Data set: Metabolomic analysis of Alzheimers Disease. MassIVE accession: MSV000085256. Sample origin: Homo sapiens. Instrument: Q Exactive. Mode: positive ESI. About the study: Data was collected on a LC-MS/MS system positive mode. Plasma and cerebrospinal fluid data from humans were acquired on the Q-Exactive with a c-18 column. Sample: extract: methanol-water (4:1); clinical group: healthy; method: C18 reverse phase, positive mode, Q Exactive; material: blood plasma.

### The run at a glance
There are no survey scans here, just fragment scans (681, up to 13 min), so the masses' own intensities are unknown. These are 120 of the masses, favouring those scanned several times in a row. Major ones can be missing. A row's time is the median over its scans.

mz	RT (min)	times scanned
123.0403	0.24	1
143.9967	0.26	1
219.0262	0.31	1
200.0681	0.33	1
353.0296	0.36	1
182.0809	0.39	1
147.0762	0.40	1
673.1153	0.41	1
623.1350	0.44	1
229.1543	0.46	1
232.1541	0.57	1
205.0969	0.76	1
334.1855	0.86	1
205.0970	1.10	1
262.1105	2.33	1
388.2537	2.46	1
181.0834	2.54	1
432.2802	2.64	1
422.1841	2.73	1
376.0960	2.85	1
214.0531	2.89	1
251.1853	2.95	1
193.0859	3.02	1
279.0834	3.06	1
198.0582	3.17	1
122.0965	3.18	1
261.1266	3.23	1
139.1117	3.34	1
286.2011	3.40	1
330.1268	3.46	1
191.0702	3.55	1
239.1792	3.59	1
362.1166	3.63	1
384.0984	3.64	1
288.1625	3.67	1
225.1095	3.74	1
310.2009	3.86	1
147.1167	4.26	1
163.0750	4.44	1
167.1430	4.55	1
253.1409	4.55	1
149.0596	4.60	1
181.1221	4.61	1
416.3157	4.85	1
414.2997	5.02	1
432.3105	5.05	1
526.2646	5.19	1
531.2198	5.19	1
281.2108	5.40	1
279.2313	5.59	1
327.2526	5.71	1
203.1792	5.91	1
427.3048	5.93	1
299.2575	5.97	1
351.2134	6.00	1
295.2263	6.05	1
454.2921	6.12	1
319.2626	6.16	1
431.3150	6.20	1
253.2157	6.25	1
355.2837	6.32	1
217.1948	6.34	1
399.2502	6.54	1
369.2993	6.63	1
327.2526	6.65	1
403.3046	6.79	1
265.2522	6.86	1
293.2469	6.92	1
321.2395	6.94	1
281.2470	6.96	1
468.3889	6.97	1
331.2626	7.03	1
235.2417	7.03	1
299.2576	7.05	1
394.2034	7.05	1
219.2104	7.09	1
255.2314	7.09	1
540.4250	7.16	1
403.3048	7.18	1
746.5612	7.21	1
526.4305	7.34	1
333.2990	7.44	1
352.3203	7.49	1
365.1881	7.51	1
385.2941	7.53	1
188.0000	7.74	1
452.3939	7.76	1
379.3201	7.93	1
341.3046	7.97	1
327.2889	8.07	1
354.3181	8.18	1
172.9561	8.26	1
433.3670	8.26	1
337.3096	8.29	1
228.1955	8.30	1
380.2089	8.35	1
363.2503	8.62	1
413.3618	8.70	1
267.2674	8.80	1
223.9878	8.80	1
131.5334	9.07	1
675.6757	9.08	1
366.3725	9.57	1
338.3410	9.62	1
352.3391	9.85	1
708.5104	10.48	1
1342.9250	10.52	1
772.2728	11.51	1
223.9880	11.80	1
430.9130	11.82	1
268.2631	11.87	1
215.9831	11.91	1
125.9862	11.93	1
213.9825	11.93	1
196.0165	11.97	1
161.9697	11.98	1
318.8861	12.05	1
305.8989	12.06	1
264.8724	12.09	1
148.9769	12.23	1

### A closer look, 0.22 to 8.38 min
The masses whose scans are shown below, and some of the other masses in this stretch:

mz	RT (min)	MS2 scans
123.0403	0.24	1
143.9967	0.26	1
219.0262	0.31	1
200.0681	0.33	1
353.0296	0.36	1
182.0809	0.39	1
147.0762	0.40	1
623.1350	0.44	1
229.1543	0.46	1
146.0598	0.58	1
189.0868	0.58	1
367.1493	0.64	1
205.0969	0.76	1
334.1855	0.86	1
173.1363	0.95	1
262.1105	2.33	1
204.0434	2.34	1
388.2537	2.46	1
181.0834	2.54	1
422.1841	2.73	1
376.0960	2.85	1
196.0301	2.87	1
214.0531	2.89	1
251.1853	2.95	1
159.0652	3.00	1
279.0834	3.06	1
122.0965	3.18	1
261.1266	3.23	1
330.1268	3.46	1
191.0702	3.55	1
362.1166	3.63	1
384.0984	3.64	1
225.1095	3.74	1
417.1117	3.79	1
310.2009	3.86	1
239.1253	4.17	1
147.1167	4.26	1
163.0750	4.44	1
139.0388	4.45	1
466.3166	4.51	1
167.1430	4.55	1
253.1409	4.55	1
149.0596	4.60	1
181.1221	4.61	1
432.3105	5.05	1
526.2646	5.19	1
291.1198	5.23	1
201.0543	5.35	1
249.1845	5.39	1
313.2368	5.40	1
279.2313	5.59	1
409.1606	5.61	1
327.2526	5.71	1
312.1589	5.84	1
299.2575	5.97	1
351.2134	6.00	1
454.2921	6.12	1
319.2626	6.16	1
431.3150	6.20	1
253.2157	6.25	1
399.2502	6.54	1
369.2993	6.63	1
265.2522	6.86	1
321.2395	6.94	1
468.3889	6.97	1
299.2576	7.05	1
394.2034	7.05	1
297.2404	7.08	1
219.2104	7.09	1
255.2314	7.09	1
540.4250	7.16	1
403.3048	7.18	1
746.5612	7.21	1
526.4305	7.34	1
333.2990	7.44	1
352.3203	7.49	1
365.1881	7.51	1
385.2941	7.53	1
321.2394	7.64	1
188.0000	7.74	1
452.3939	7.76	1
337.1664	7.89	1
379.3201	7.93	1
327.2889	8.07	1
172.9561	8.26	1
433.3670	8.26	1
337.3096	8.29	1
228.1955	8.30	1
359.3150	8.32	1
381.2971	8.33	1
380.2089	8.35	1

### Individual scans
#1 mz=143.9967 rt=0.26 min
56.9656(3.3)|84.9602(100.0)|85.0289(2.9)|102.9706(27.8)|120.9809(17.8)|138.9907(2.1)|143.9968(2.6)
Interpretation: Likely calcium adduct ion: CaC4H5N2Na+.

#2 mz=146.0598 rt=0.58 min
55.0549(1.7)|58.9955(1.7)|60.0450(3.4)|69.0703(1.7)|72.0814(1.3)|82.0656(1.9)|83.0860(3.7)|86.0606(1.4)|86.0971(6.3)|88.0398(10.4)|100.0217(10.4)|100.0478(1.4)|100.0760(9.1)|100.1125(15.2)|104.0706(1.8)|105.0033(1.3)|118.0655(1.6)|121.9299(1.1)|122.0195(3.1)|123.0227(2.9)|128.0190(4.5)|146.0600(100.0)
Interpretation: The ion is C9H8NO+. May be an in-source fragment.

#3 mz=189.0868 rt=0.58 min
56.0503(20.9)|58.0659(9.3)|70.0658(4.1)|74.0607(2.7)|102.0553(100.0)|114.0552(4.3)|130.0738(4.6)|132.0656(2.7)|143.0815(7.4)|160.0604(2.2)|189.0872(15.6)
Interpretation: Tentatively 2-[3-(carboxymethyl)imidazolidin-1-yl]acetic acid, O=C(O)CN1CCN(CC(=O)O)C1 (C7H12N2O4, [M+H]+). Likely class: Carboxylic acids and derivatives.
Chance of each structure for C7H12N2O4 [M+H]+: 2-[3-(carboxymethyl)imidazolidin-1-yl]acetic acid, O=C(O)CN1CCN(CC(=O)O)C1 0.63; not listed 0.37
Fragment ions: m/z 56.0503 C3H6N+; m/z 58.0659 C3H8N+; m/z 70.0658 C4H8N+; m/z 102.0553 C4H8NO2+; m/z 114.0552 C5H8NO2+; m/z 143.0815 C6H11N2O2+; m/z 189.0872 precursor

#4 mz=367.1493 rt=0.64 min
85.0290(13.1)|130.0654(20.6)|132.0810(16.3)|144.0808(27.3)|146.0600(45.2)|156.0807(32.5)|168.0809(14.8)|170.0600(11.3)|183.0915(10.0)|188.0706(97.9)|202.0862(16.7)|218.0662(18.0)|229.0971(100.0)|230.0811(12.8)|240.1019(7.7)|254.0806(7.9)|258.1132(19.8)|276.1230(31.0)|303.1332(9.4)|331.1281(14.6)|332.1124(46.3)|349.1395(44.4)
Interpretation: [M+H]+ of C17H22N2O7; probably 1-beta-D-Glucopyranosyl-L-tryptophan, NC(Cc1cn(C2OC(CO)C(O)C(O)C2O)c2ccccc12)C(=O)O or a near isomer.
Fragment ions: m/z 85.0290 C4H5O2+; m/z 130.0654 C9H8N+; m/z 132.0810 C9H10N+; m/z 144.0808 C10H10N+; m/z 146.0600 C9H8NO+; m/z 156.0807 C11H10N+; m/z 168.0809 C12H10N+; m/z 170.0600 C11H8NO+; m/z 183.0915 C12H11N2+; m/z 188.0706 C11H10NO2+; m/z 202.0862 C12H12NO2+; m/z 218.0662 C8H12NO6+; m/z 229.0971 C13H13N2O2+; m/z 230.0811 C13H12NO3+; m/z 240.1019 C15H14NO2+; m/z 258.1132 C15H16NO3+; m/z 276.1230 C15H18NO4+; m/z 349.1395 C17H21N2O6+

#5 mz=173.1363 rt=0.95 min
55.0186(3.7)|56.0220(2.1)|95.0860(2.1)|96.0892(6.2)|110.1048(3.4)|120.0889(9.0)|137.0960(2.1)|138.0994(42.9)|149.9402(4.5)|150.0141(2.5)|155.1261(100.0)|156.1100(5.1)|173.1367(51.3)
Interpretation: The ion is C9H18NO2+. The selected precursor is its M+1 isotope peak.

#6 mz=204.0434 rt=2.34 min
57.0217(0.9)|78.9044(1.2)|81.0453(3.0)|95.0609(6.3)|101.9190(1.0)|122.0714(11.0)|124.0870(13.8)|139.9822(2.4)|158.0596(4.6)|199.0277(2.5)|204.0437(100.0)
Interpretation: Ion C6H10N3O3S+, likely [M+H]+ of C6H9N3O3S; structure open.
Fragment ions: m/z 81.0453 C4H5N2+; m/z 95.0609 C5H7N2+; m/z 122.0714 C6H8N3+; m/z 124.0870 C6H10N3+; m/z 204.0437 precursor

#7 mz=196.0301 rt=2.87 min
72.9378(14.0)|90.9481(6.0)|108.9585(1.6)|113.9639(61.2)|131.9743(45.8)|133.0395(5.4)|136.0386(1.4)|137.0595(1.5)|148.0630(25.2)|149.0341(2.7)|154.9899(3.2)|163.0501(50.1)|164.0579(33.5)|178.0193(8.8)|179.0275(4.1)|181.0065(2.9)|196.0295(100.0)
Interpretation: Precursor loses H2O to 178.0193. Fragments with one fitting formula: 163.0501 C8H7N2O2+, 133.0395 C7H5N2O+.

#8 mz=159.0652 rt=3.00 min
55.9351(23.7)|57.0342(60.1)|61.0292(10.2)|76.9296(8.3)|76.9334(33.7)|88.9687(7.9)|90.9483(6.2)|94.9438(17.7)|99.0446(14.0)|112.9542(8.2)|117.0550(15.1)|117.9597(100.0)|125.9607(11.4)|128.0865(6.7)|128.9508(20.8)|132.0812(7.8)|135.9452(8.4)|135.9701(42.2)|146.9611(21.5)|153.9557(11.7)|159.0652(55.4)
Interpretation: Ion C7H11O4+, likely [M+H]+ of C7H10O4; structure open. Much of the strong signal is not assigned to this ion.

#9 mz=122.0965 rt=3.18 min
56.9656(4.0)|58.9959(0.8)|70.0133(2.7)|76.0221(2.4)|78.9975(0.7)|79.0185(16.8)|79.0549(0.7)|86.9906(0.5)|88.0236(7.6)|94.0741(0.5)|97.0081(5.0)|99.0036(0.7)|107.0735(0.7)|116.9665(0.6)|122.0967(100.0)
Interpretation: Ion formula probably C8H12N+. This spectrum alone may not be enough to confirm it.

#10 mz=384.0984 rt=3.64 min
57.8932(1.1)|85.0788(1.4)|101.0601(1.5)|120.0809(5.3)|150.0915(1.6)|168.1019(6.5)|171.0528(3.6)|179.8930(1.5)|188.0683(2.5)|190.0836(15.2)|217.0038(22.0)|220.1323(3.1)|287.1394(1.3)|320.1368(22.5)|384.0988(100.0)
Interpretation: [M+Na]+ of C17H19N3O4S, probably Omeprazole sulfone, COc1ccc2nc(S(=O)(=O)Cc3ncc(C)c(OC)c3C)[nH]c2c1.
Chance of each structure for C17H19N3O4S [M+Na]+: Omeprazole sulfone, COc1ccc2nc(S(=O)(=O)Cc3ncc(C)c(OC)c3C)[nH]c2c1 0.87; not listed 0.13
Fragment ions: m/z 101.0601 C5H9O2+; m/z 120.0809 C8H10N+; m/z 150.0915 C9H12NO+ from *Cc1ncc(C)c(OC)c1C; m/z 168.1019 C9H14NO2+; m/z 171.0528 C8H8N2NaO+; m/z 188.0683 C9H11NNaO2+; m/z 217.0038 C8H6N2NaO2S+; m/z 287.1394 C16H19N2O3+; m/z 320.1368 C17H19N3NaO2+; m/z 384.0988 precursor

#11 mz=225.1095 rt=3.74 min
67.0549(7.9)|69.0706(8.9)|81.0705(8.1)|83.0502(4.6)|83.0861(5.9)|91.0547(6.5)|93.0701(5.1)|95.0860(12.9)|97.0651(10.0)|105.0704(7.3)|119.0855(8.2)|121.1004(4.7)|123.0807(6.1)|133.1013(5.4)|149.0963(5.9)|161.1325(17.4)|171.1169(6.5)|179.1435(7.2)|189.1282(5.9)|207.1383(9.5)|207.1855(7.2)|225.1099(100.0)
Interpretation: The ion is C10H18NaO4+. Another ion of the same compound would help confirm this.
Fragment ions: m/z 67.0549 C5H7+; m/z 69.0706 C5H9+; m/z 81.0705 C6H9+; m/z 83.0502 C5H7O+; m/z 83.0861 C6H11+; m/z 91.0547 C7H7+; m/z 93.0701 C7H9+; m/z 95.0860 C7H11+; m/z 97.0651 C6H9O+; m/z 105.0704 C8H9+; m/z 119.0855 C9H11+; m/z 123.0807 C8H11O+; m/z 133.1013 C10H13+; m/z 149.0963 C10H13O+; m/z 225.1099 precursor

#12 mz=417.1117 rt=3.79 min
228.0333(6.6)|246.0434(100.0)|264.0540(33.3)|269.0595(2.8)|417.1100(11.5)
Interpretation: Formula candidates: C20H21N2O6S+ 0.34.

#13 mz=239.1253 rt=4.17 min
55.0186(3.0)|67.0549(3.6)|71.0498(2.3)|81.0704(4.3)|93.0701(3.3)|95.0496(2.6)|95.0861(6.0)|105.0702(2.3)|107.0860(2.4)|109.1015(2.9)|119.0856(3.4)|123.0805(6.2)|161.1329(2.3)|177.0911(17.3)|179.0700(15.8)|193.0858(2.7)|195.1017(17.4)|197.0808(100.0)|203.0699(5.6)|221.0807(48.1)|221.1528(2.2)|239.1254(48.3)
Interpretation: Ion formula probably C11H20NaO4+. This spectrum alone may not be enough to confirm it. Much of the strong signal is not assigned to this ion.

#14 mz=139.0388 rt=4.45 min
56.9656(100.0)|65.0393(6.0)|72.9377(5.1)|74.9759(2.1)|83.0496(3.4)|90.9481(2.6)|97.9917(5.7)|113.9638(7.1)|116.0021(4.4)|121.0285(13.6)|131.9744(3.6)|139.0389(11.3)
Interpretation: Ion C7H7O3+, likely [M+H]+ of C7H6O3; structure open. Much of the strong signal is not assigned to this ion.

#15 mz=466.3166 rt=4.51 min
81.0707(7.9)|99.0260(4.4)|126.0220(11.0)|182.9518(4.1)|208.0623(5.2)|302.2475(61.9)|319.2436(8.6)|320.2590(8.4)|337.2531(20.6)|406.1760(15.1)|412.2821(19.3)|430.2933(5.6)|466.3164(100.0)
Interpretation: Tentatively glycocholic acid, CC(CCC(=O)NCC(=O)O)C1CCC2C3C(O)CC4CC(O)CCC4(C)C3CC(O)C12C or a related isomer (C26H43NO6, [M+H]+). Likely class: Steroids and steroid derivatives.
Chance of each structure for C26H43NO6 [M+H]+: glycocholic acid, CC(CCC(=O)NCC(=O)O)C1CCC2C3C(O)CC4CC(O)CCC4(C)C3CC(O)C12C 0.10; CC(CCC(=O)NCC(=O)O)C1CCC2C3(O)CCC4CC(O)CCC4(C)C3CC(O)C12C 0.05; CC(CCC(=O)O)C1CCC2C3C(O)CC4CC(OC(=O)CN)CCC4(C)C3CC(O)C12C 0.04; CC(CCC(=O)NCC(=O)O)C1CCC2C3CC(O)C4C(O)CCCC4(C)C3CC(O)C12C 0.04; CC(CCC(=O)NCC(=O)O)C1CCC2C3CC(O)C4CC(O)CCC4(C)C3CC(O)C12C 0.04; not listed 0.73
Fragment ions: m/z 81.0707 C6H9+; m/z 302.2475 C20H32NO+; m/z 319.2436 C24H31+; m/z 320.2590 C20H34NO2+; m/z 337.2531 C24H33O+; m/z 412.2821 C23H40O6+•; m/z 466.3164 precursor

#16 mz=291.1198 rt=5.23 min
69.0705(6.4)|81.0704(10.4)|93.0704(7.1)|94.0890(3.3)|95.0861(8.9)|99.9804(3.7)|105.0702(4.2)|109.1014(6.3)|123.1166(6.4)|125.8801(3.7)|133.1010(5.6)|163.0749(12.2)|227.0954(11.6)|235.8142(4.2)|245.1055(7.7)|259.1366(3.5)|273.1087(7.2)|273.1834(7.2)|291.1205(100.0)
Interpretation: Ion formula probably C14H20NaO5+.
Fragment ions: m/z 69.0705 C5H9+; m/z 81.0704 C6H9+; m/z 93.0704 C7H9+; m/z 95.0861 C7H11+; m/z 105.0702 C8H9+; m/z 109.1014 C8H13+; m/z 123.1166 C9H15+; m/z 133.1010 C10H13+; m/z 163.0749 C10H11O2+; m/z 291.1205 precursor

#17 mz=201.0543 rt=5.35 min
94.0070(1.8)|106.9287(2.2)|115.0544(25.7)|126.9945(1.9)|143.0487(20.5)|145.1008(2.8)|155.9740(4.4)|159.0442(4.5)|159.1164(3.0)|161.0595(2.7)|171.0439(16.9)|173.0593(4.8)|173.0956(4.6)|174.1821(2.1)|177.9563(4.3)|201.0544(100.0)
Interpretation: The ion is C12H9O3+. A better scan would help confirm this.
Fragment ions: m/z 115.0544 C9H7+; m/z 143.0487 C10H7O+; m/z 159.0442 C10H7O2+; m/z 171.0439 C11H7O2+; m/z 173.0593 C11H9O2+; m/z 201.0544 precursor

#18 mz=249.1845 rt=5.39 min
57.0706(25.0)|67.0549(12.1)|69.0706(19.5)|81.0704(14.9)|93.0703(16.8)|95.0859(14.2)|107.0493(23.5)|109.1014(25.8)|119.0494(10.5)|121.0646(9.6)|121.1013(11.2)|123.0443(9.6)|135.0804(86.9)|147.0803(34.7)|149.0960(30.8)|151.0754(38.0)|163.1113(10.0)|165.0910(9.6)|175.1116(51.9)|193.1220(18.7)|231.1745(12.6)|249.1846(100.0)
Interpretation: Ion C16H25O2+, likely [M+H]+ of C16H24O2; structure open.
Fragment ions: m/z 57.0706 C4H9+; m/z 67.0549 C5H7+; m/z 69.0706 C5H9+; m/z 81.0704 C6H9+; m/z 93.0703 C7H9+; m/z 95.0859 C7H11+; m/z 107.0493 C7H7O+; m/z 109.1014 C8H13+; m/z 119.0494 C8H7O+; m/z 121.0646 C8H9O+; m/z 121.1013 C9H13+; m/z 123.0443 C7H7O2+; m/z 135.0804 C9H11O+; m/z 147.0803 C10H11O+; m/z 149.0960 C10H13O+; m/z 151.0754 C9H11O2+; m/z 163.1113 C11H15O+; m/z 165.0910 C10H13O2+; m/z 175.1116 C12H15O+; m/z 193.1220 C12H17O2+; m/z 231.1745 C16H23O+; m/z 249.1846 precursor

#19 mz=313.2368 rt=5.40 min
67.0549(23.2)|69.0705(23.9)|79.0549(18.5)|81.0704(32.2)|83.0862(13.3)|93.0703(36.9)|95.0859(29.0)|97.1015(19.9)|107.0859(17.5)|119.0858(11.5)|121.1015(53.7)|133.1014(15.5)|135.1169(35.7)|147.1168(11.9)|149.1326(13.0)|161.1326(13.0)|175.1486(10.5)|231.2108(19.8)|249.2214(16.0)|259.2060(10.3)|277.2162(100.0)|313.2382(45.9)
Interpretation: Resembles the [M+H-H2O]+ spectrum of FA 18:2;O3 (m/z 311.2217); the precursor differs by +H2. That gives C18H33O4+. Reads as two more hydrogens (a reduced form). Treat the relationship as a lead only.
Fragment ions: m/z 67.0549 C5H7+; m/z 69.0705 C5H9+; m/z 79.0549 C6H7+; m/z 81.0704 C6H9+; m/z 83.0862 C6H11+; m/z 93.0703 C7H9+; m/z 95.0859 C7H11+; m/z 97.1015 C7H13+; m/z 107.0859 C8H11+; m/z 119.0858 C9H11+; m/z 121.1015 C9H13+; m/z 133.1014 C10H13+; m/z 135.1169 C10H15+; m/z 147.1168 C11H15+; m/z 149.1326 C11H17+; m/z 161.1326 C12H17+; m/z 231.2108 C17H27+; m/z 259.2060 C18H27O+; m/z 277.2162 C18H29O2+; m/z 313.2382 precursor

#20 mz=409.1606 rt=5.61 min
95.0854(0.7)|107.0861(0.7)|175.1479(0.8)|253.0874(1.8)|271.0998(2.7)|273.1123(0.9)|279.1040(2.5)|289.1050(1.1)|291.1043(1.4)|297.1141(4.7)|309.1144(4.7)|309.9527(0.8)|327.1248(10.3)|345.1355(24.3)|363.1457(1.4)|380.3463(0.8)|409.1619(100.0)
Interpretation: Ion formula probably C22H26NaO6+. A better scan would help confirm this.

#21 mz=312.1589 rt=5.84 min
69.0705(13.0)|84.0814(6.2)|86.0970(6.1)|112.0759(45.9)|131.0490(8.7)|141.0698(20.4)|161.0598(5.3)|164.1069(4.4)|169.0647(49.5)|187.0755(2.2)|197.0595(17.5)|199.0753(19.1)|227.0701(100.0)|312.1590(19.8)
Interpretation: [M+H]+ of C19H21NO3, probably Piperettine, O=C(C=CC=CC=Cc1ccc2c(c1)OCO2)N1CCCCC1.
Chance of each structure for C19H21NO3 [M+H]+: Piperettine, O=C(C=CC=CC=Cc1ccc2c(c1)OCO2)N1CCCCC1 0.72; not listed 0.28
Fragment ions: m/z 69.0705 C5H9+; m/z 84.0814 C5H10N+ tetrahydropyridinium (piperidine type); m/z 86.0970 C5H12N+ from *N1CCCCC1; m/z 112.0759 C6H10NO+ from *C(=O)N1CCCCC1; m/z 131.0490 C9H7O+; m/z 141.0698 C11H9+; m/z 161.0598 C10H9O2+; m/z 164.1069 C10H14NO+ from *C=CC=CC(=O)N1CCCCC1; m/z 169.0647 C12H9O+; m/z 197.0595 C13H9O2+; m/z 199.0753 C13H11O2+ from *C=CC=CC=Cc1ccc2c(c1)OCO2; m/z 227.0701 C14H11O3+ from *C(=O)C=CC=CC=Cc1ccc2c(c1)OCO2; m/z 312.1590 precursor

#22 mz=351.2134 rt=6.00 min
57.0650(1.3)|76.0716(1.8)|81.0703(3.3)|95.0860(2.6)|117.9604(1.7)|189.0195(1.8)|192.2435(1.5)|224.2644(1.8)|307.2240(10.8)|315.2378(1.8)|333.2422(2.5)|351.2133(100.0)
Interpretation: Ion formula probably C18H32NaO5+.
Fragment ions: m/z 81.0703 C6H9+; m/z 95.0860 C7H11+; m/z 307.2240 C17H32NaO3+; m/z 351.2133 precursor

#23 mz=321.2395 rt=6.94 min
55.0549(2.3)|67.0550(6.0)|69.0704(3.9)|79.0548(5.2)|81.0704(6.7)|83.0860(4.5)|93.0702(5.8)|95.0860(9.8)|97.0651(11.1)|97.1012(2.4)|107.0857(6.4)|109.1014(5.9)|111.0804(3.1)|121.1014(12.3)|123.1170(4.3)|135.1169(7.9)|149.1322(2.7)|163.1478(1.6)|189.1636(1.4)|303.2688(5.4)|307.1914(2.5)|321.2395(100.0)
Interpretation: Ion formula probably C18H34NaO3+.
Fragment ions: m/z 55.0549 C4H7+; m/z 67.0550 C5H7+; m/z 69.0704 C5H9+; m/z 79.0548 C6H7+; m/z 81.0704 C6H9+; m/z 83.0860 C6H11+; m/z 93.0702 C7H9+; m/z 95.0860 C7H11+; m/z 97.0651 C6H9O+; m/z 97.1012 C7H13+; m/z 107.0857 C8H11+; m/z 109.1014 C8H13+; m/z 111.0804 C7H11O+; m/z 121.1014 C9H13+; m/z 123.1170 C9H15+; m/z 135.1169 C10H15+; m/z 149.1322 C11H17+; m/z 163.1478 C12H19+; m/z 321.2395 precursor

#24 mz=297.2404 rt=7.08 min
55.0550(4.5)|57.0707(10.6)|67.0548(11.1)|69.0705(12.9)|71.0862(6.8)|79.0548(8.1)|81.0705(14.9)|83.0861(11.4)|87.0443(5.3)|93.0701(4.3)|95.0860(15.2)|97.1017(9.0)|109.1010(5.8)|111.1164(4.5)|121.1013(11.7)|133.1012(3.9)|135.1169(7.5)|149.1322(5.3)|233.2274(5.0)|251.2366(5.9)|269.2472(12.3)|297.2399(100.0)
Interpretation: Precursor loses CO to 269.2472, CH2O2 to 251.2366. Fragments with one fitting formula: 109.1010 C8H13+, 97.1017 C7H13+, 95.0860 C7H11+, 93.0701 C7H9+, 87.0443 C4H7O2+, 83.0861 C6H11+, 81.0705 C6H9+, 79.0548 C6H7+, 71.0862 C5H11+, 69.0705 C5H9+, 67.0548 C5H7+.

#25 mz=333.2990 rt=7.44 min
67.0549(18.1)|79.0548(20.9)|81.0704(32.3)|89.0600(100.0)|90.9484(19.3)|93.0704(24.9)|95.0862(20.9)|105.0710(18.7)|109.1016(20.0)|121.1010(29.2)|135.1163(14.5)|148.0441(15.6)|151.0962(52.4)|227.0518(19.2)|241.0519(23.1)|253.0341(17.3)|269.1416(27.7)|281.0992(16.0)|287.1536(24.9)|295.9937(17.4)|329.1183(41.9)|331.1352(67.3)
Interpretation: Ion C19H41O4+, likely [M+H]+ of C19H40O4; structure open. Likely class: Organooxygen compounds. A better scan would help confirm this.
Chance of each structure for C19H40O4 [M+H]+: 2-[2-(2-tridecoxyethoxy)ethoxy]ethanol, CCCCCCCCCCCCCOCCOCCOCCO 0.41; not listed 0.59
Fragment ions: m/z 67.0549 C5H7+; m/z 79.0548 C6H7+; m/z 81.0704 C6H9+; m/z 93.0704 C7H9+; m/z 95.0862 C7H11+; m/z 105.0710 C8H9+; m/z 109.1016 C8H13+; m/z 121.1010 C9H13+; m/z 135.1163 C10H15+; m/z 151.0962 C6H15O4+

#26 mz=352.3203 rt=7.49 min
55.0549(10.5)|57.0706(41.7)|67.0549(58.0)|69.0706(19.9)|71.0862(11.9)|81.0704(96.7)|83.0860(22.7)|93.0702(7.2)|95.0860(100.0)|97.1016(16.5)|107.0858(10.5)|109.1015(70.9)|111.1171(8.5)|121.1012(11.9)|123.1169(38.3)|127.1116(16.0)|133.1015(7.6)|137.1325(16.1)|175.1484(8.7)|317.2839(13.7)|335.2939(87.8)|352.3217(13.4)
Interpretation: Tentatively the lipid FA 22:3 (C22H38O2, [M+NH4]+).
Fragment ions: m/z 55.0549 C4H7+; m/z 57.0706 C4H9+; m/z 67.0549 C5H7+; m/z 69.0706 C5H9+; m/z 71.0862 C5H11+; m/z 81.0704 C6H9+; m/z 83.0860 C6H11+; m/z 93.0702 C7H9+; m/z 95.0860 C7H11+; m/z 97.1016 C7H13+; m/z 107.0858 C8H11+; m/z 109.1015 C8H13+; m/z 111.1171 C8H15+; m/z 121.1012 C9H13+; m/z 123.1169 C9H15+; m/z 127.1116 C8H15O+; m/z 133.1015 C10H13+; m/z 137.1325 C10H17+; m/z 175.1484 C13H19+; m/z 317.2839 C22H37O+; m/z 352.3217 precursor

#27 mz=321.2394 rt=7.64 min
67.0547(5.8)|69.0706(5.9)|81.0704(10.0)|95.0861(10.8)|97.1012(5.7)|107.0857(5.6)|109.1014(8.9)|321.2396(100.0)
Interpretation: Tentatively 5-Ketostearic acid, CCCCCCCCCCCCCC(=O)CCCC(=O)O or a related isomer (C18H34O3, [M+Na]+). Likely class: Fatty Acyls. Another ion of the same compound would help confirm this.
Fragment ions: m/z 67.0547 C5H7+; m/z 69.0706 C5H9+; m/z 81.0704 C6H9+; m/z 95.0861 C7H11+; m/z 97.1012 C7H13+; m/z 107.0857 C8H11+; m/z 109.1014 C8H13+; m/z 321.2396 precursor

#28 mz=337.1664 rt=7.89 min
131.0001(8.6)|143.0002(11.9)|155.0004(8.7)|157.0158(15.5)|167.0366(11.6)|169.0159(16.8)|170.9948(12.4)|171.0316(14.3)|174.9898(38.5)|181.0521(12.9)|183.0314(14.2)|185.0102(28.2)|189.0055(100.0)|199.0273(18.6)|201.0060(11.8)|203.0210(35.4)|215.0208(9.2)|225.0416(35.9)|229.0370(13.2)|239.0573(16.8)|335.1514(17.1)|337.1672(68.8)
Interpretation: Likely metal adduct ion.

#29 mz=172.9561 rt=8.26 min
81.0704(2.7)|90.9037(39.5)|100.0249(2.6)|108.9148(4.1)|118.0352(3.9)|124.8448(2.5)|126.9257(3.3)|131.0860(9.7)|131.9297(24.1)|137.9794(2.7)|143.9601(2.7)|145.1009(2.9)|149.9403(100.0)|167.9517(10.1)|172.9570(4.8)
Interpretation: Likely inorganic or metal-containing ion.

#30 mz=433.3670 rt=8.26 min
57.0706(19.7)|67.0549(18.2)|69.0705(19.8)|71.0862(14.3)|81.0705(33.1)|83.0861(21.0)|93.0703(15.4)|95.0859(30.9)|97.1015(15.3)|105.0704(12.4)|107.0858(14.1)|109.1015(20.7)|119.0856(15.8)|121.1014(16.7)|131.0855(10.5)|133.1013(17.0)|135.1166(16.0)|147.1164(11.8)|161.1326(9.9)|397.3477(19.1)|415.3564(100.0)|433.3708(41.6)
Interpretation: The ion is C28H49O3+.
Fragment ions: m/z 57.0706 C4H9+; m/z 67.0549 C5H7+; m/z 69.0705 C5H9+; m/z 71.0862 C5H11+; m/z 81.0705 C6H9+; m/z 83.0861 C6H11+; m/z 93.0703 C7H9+; m/z 95.0859 C7H11+; m/z 97.1015 C7H13+; m/z 105.0704 C8H9+; m/z 107.0858 C8H11+; m/z 109.1015 C8H13+; m/z 119.0856 C9H11+; m/z 121.1014 C9H13+; m/z 131.0855 C10H11+; m/z 133.1013 C10H13+; m/z 135.1166 C10H15+; m/z 147.1164 C11H15+; m/z 161.1326 C12H17+; m/z 397.3477 C28H45O+; m/z 433.3708 precursor

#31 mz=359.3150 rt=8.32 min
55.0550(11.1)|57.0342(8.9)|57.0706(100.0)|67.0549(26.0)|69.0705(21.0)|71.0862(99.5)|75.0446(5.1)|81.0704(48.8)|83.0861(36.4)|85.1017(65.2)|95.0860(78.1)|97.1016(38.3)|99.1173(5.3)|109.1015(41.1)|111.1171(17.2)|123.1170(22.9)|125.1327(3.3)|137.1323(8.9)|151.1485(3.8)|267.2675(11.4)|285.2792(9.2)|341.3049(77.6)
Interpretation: MG 18:0, C21H42O4, [M+H]+ (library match).
Fragment ions: m/z 55.0550 C4H7+; m/z 57.0342 C3H5O+; m/z 57.0706 C4H9+; m/z 67.0549 C5H7+; m/z 69.0705 C5H9+; m/z 71.0862 C5H11+; m/z 75.0446 C3H7O2+; m/z 81.0704 C6H9+; m/z 83.0861 C6H11+; m/z 85.1017 C6H13+; m/z 95.0860 C7H11+; m/z 97.1016 C7H13+; m/z 99.1173 C7H15+; m/z 109.1015 C8H13+; m/z 111.1171 C8H15+; m/z 123.1170 C9H15+; m/z 125.1327 C9H17+; m/z 137.1323 C10H17+; m/z 151.1485 C11H19+; m/z 285.2792 C18H37O2+; m/z 341.3049 C21H41O3+

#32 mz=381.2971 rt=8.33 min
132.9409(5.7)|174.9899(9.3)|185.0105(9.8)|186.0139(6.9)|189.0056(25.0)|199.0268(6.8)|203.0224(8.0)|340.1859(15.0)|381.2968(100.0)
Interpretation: Elutes with scan 31, and together they fit one molecule, C21H42O4, as [M+H]+ there and [M+Na]+ here. The ion is then C21H42NaO4+.

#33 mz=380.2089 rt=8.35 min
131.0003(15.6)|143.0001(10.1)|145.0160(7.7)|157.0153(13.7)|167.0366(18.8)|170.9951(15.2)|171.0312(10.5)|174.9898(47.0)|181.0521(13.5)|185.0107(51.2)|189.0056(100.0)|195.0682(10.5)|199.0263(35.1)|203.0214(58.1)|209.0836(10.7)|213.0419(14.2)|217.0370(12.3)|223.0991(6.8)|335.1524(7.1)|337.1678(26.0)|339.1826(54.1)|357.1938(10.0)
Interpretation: Likely metal adduct ion.

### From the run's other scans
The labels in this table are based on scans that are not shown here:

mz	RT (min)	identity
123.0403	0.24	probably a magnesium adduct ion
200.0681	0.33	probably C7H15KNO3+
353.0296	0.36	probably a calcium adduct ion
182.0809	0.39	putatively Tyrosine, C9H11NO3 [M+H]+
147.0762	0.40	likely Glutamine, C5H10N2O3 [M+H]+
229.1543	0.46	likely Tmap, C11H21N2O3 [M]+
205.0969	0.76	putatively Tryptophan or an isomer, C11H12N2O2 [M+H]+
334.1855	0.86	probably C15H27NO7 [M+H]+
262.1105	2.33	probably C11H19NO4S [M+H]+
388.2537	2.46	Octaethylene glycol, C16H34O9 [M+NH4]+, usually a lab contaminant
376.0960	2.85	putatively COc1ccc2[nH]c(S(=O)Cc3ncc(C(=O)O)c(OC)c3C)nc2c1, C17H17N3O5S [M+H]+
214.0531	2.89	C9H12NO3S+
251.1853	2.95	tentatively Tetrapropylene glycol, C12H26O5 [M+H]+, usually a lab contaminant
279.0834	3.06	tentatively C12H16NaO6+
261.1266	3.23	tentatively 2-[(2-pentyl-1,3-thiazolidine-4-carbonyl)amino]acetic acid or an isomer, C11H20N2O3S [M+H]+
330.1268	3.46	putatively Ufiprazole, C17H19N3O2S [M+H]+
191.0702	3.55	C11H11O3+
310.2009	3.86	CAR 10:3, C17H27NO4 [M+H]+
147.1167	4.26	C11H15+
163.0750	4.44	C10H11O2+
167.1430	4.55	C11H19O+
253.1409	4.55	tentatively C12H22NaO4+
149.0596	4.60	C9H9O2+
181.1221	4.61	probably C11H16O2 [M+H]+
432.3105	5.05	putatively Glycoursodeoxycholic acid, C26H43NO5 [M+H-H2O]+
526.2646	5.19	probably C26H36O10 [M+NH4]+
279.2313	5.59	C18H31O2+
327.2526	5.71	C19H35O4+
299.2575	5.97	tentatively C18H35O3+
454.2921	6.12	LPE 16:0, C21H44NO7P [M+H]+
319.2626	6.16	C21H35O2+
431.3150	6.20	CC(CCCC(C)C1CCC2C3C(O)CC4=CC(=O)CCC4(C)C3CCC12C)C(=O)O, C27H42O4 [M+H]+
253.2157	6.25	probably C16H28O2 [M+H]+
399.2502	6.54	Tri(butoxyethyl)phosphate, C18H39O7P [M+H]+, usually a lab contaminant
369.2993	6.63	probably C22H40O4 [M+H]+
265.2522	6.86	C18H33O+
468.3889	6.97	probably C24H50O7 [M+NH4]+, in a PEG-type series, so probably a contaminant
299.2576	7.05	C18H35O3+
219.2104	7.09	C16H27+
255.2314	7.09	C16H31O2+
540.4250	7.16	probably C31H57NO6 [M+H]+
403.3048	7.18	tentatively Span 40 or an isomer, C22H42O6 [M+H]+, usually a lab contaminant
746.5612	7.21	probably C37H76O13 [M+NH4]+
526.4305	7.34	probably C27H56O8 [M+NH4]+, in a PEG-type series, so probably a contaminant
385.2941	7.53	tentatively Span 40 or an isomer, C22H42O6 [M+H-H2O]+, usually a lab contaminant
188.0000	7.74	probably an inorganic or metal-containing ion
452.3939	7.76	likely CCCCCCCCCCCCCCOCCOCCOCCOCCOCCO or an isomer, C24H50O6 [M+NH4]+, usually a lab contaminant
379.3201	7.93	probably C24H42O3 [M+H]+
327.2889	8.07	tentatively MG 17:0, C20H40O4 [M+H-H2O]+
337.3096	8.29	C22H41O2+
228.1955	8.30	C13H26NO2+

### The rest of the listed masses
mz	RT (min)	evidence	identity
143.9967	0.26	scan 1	probably a calcium adduct ion
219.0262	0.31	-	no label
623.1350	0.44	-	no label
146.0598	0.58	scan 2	probably C9H8NO+
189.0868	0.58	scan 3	tentatively 2-[3-(carboxymethyl)imidazolidin-1-yl]acetic acid, C7H12N2O4 [M+H]+
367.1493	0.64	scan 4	likely 1-beta-D-Glucopyranosyl-L-tryptophan or an isomer, C17H22N2O7 [M+H]+
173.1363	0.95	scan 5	perhaps an isotope peak of C9H18NO2+
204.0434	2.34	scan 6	probably C6H9N3O3S [M+H]+
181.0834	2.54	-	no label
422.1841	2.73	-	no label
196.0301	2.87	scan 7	no label
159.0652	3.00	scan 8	probably C7H10O4 [M+H]+ (the spectrum may be mixed)
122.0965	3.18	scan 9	tentatively C8H12N+
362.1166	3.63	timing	probably [M+H]+ of the molecule that gives 384.0984 (likely Omeprazole sulfone)
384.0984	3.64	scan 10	likely Omeprazole sulfone, C17H19N3O4S [M+Na]+
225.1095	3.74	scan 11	probably C10H18NaO4+
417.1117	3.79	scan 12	no label
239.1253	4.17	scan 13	tentatively C11H20NaO4+ (the spectrum may be mixed)
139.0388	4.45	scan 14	probably C7H6O3 [M+H]+ (the spectrum may be mixed)
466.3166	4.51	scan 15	tentatively glycocholic acid or an isomer, C26H43NO6 [M+H]+
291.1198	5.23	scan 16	tentatively C14H20NaO5+
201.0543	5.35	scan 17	probably C12H9O3+
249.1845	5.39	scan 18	probably C16H24O2 [M+H]+
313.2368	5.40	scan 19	C18H33O4+
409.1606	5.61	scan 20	tentatively C22H26NaO6+
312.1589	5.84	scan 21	likely Piperettine, C19H21NO3 [M+H]+
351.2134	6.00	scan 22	tentatively C18H32NaO5+
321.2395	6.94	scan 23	tentatively C18H34NaO3+
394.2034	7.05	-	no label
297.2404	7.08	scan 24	no label
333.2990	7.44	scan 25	probably C19H40O4 [M+H]+
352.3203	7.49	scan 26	tentatively FA 22:3, C22H38O2 [M+NH4]+
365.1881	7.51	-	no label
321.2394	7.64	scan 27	tentatively 5-Ketostearic acid or an isomer, C18H34O3 [M+Na]+
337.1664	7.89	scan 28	probably a metal adduct ion
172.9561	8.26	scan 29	probably an inorganic or metal-containing ion
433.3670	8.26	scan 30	C28H49O3+
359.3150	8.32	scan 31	putatively MG 18:0, C21H42O4 [M+H]+
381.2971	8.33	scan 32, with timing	probably [M+Na]+ of the molecule that gives 359.3150 (putatively MG 18:0)
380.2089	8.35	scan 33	probably a metal adduct ion

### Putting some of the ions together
- At 3.64 min, 2 masses probably come from one molecule, likely Omeprazole sulfone (C17H19N3O4S): 384.0984 [M+Na]+ and 362.1166 [M+H]+.
- At 8.32 min, 2 masses probably come from one molecule, putatively MG 18:0 (C21H42O4): 359.3150 [M+H]+ and 381.2971 [M+Na]+.